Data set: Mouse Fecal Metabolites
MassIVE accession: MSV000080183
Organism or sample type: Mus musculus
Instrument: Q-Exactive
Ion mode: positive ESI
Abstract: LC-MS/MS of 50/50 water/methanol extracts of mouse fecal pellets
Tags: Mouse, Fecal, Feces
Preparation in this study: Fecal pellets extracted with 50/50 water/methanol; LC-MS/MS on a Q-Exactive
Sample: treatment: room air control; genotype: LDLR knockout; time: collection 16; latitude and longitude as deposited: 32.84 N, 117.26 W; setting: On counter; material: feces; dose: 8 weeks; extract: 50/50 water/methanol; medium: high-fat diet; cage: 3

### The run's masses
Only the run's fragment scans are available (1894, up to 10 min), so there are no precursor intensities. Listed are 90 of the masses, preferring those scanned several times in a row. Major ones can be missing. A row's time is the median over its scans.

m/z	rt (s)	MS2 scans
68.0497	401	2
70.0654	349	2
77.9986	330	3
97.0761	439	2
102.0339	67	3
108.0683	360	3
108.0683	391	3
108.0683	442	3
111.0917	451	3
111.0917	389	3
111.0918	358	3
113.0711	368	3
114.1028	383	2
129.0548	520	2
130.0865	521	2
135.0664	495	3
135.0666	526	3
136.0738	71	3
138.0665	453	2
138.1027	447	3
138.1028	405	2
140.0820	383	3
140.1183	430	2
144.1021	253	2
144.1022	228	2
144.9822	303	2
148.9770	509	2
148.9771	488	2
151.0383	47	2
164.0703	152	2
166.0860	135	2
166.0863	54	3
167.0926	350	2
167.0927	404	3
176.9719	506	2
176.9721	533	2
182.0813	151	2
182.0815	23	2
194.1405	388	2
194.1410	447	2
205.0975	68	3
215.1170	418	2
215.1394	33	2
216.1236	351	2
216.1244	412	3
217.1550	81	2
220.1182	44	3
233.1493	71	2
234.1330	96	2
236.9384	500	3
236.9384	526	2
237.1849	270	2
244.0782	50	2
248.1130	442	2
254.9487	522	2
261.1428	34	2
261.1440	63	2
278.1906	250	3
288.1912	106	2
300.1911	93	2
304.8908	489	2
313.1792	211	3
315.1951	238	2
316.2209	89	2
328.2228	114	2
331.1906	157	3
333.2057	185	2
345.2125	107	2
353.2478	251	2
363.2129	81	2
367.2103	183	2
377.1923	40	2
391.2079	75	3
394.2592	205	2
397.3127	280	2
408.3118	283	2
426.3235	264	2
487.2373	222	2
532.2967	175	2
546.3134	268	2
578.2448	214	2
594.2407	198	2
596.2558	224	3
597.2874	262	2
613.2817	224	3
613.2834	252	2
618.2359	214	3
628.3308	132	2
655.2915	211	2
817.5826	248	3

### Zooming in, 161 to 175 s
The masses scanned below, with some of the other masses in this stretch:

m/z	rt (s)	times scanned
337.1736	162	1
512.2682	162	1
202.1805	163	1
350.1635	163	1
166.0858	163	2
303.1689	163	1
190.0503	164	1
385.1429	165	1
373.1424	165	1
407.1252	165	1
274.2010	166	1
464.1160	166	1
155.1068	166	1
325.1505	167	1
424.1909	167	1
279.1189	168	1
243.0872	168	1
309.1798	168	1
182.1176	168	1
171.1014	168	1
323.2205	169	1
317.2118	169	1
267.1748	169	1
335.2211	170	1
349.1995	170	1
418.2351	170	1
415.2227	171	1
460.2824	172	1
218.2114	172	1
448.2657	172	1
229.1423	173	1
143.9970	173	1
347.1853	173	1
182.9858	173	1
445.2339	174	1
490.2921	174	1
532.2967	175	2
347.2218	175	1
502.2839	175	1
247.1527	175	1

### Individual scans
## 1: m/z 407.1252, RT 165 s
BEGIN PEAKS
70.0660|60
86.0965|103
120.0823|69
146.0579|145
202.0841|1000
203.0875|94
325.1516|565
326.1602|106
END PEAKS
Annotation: Low-mass fragments fit 86.0965 C5H12N+, 70.0660 C4H8N+.

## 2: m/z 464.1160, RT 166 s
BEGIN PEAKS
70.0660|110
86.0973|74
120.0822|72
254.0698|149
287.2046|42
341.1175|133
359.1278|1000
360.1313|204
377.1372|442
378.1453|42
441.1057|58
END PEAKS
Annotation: Low-mass fragments fit 86.0973 C5H12N+, 70.0660 C4H8N+.

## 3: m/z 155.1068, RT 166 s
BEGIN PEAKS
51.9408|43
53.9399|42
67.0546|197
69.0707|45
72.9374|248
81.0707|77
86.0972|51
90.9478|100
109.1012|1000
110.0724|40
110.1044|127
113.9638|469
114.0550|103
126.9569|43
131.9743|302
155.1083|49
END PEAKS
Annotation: C9H15O2+; most likely C9H14O2 as [M+H]+. No structure assigned. Much of the strong signal is not assigned to this ion.

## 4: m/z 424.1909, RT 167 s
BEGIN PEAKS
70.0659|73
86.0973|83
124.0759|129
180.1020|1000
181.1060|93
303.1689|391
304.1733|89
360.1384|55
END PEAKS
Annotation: Low-mass fragments fit 86.0973 C5H12N+, 70.0659 C4H8N+. Formula candidates: C20H30N3O5S+ 0.13.

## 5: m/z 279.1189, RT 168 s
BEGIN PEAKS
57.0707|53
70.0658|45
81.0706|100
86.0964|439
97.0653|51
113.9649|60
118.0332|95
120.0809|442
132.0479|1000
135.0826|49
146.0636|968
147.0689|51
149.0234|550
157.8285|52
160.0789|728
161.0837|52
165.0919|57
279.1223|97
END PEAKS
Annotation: Low-mass fragments fit 97.0653 C6H9O+, 86.0964 C5H12N+, 81.0706 C6H9+, 57.0707 C4H9+. Commonly read as 86.0964 (leucine or isoleucine immonium), though other structures fit. Formula candidates: C11H23N2O2S2+ 0.09.

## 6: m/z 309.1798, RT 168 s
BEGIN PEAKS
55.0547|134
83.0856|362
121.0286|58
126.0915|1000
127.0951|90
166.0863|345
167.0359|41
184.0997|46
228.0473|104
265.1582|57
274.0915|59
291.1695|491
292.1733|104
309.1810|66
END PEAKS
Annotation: Mass differences fit H2O to 291.1695. Formula candidates: C16H25N2O4+ 0.76. The first would be C16H24N2O4 as [M+H]+. Under C16H25N2O4+: peaks explained: 291.1695 C16H23N2O3+, 166.0863 C9H12NO2+, 126.0915 C7H12NO+, 121.0286 C7H5O2+, 83.0856 C6H11+, 55.0547 C4H7+.

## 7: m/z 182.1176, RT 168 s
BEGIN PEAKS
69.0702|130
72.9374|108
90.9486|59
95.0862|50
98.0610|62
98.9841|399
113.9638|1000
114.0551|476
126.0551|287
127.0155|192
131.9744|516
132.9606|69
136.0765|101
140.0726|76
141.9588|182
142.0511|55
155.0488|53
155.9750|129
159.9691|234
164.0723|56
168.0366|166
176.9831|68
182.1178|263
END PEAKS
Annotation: Best ion formula, uncertain: C10H16NO2+. A better scan would help confirm this. Much of the strong signal is not assigned to this ion.

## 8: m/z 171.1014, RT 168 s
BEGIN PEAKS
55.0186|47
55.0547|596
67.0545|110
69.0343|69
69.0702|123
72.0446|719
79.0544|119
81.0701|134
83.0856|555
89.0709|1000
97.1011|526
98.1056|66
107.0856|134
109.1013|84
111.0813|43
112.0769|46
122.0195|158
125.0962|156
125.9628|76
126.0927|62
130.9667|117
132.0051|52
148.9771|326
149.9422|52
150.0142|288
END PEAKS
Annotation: The ion is C9H15O3+.

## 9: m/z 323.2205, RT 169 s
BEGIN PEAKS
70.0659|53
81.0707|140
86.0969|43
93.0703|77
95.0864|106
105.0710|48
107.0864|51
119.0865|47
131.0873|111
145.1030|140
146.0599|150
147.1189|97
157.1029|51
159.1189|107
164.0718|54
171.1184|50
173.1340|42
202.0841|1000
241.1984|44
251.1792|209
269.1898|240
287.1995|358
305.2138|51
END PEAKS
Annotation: Best ion formula, uncertain: C19H31O4+. Much of the strong signal is not assigned to this ion.

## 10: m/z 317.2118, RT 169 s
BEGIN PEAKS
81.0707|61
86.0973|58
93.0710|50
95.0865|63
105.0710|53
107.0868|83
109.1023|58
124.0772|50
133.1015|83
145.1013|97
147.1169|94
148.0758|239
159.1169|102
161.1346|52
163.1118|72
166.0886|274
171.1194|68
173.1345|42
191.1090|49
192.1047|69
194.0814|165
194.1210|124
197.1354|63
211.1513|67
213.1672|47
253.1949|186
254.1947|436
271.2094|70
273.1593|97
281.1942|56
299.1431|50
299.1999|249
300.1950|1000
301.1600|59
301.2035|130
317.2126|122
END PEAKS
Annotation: The ion is C20H29O3+. Much of the strong signal is not assigned to this ion.

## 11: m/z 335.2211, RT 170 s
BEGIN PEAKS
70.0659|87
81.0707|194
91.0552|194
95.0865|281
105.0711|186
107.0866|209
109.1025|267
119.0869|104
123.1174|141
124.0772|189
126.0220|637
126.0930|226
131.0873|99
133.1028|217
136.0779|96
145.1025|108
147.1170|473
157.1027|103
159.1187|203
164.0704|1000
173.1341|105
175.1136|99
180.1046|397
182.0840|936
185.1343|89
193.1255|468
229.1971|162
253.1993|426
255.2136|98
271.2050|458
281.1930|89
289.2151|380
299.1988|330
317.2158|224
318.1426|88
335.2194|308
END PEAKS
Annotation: The ion is C20H31O4+. A better scan would help confirm this. Much of the strong signal is not assigned to this ion.

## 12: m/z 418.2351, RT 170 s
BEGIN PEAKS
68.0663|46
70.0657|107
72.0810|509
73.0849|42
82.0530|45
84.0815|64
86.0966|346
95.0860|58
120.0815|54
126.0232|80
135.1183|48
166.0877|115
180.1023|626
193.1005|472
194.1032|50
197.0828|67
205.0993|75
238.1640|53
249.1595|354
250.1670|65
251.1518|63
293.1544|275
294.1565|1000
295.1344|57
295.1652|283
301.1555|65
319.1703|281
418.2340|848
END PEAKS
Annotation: Low-mass fragments fit 120.0815 C8H10N+, 95.0860 C7H11+, 86.0966 C5H12N+, 84.0815 C5H10N+, 72.0810 C4H10N+, 70.0657 C4H8N+. Commonly read as 86.0966 (leucine or isoleucine immonium), though other structures fit.

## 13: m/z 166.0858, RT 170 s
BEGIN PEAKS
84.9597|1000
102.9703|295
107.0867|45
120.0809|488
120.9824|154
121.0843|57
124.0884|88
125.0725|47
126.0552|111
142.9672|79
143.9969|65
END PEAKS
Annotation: The ion is C9H12NO2+. Much of the strong signal is not assigned to this ion.

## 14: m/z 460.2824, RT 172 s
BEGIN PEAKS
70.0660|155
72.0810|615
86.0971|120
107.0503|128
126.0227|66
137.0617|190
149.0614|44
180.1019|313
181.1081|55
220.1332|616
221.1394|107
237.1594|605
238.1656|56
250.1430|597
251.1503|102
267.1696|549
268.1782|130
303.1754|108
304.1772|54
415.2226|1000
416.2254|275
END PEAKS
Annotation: Mass differences fit C2H7N to 415.2226. Low-mass fragments fit 107.0503 C7H7O+, 86.0971 C5H12N+, 72.0810 C4H10N+, 70.0660 C4H8N+. Commonly read as 70.0660 (proline immonium), though other structures fit.

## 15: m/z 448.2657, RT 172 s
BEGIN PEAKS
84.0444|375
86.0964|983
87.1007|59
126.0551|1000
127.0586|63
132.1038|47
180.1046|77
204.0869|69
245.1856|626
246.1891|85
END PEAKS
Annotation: Mass differences fit C8H13NO5 to 245.1856. Low-mass fragments fit 86.0964 C5H12N+, 84.0444 C4H6NO+. Commonly read as 86.0964 (leucine or isoleucine immonium), 84.0444 (glutamate or glutamine fragment), though other structures fit.

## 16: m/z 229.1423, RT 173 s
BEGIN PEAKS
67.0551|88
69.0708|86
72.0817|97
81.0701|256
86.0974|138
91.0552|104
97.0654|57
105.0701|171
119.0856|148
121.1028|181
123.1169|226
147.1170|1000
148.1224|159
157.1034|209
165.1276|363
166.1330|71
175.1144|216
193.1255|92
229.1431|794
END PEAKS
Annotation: Low-mass fragments fit 123.1169 C9H15+, 97.0654 C6H9O+, 86.0974 C5H12N+, 81.0701 C6H9+, 72.0817 C4H10N+, 69.0708 C5H9+, 67.0551 C5H7+.

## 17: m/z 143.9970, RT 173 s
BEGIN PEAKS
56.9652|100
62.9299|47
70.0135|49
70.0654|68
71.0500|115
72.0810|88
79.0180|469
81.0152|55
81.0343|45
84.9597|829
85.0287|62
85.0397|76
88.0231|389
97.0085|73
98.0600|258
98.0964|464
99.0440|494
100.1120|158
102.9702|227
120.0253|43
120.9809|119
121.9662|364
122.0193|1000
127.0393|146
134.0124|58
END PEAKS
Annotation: Likely inorganic or metal-containing ion. A better scan would help confirm this. Estimated probability 0.78.

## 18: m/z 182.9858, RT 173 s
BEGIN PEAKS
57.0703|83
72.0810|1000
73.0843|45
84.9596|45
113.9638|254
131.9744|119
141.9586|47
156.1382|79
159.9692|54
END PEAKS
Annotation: Reads as iron adduct ion (FeC5H7N2O2+). Estimated probability 0.82.

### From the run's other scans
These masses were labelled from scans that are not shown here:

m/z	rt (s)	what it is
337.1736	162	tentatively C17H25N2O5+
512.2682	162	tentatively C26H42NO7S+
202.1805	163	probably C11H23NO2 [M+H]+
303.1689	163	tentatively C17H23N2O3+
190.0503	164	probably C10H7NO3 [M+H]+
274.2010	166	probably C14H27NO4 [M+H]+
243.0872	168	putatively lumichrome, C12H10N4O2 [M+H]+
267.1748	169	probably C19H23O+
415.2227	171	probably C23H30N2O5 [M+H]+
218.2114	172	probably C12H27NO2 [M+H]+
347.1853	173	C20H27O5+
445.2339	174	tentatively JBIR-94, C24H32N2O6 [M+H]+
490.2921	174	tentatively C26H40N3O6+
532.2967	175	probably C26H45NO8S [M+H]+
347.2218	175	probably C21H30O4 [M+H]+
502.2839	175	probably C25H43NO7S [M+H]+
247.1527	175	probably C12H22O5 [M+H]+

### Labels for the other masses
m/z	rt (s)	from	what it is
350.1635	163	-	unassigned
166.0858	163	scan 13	probably C9H12NO2+ (the spectrum may be mixed)
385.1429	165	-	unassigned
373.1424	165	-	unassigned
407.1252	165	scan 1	unassigned
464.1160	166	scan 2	unassigned
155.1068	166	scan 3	probably C9H14O2 [M+H]+ (the spectrum may be mixed)
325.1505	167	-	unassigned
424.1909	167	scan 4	unassigned
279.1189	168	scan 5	unassigned
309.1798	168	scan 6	unassigned
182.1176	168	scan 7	tentatively C10H16NO2+ (the spectrum may be mixed)
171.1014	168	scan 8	probably C9H15O3+
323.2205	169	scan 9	tentatively C19H31O4+ (the spectrum may be mixed)
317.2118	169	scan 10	probably C20H29O3+ (the spectrum may be mixed)
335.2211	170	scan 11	probably C20H31O4+ (the spectrum may be mixed)
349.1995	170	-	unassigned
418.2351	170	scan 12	unassigned
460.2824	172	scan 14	unassigned
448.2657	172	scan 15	unassigned
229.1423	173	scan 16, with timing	probably [M+H-H2O]+ of the molecule that gives 247.1527 (C12H22O5)
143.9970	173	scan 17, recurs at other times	probably an inorganic or metal-containing ion (perhaps background, or a peak's tail)
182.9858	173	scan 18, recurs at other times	probably an iron adduct ion (perhaps background, or a peak's tail)

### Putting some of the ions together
- At 175 s, 2 masses probably come from one molecule, C12H22O5: 247.1527 [M+H]+ and 229.1423 [M+H-H2O]+.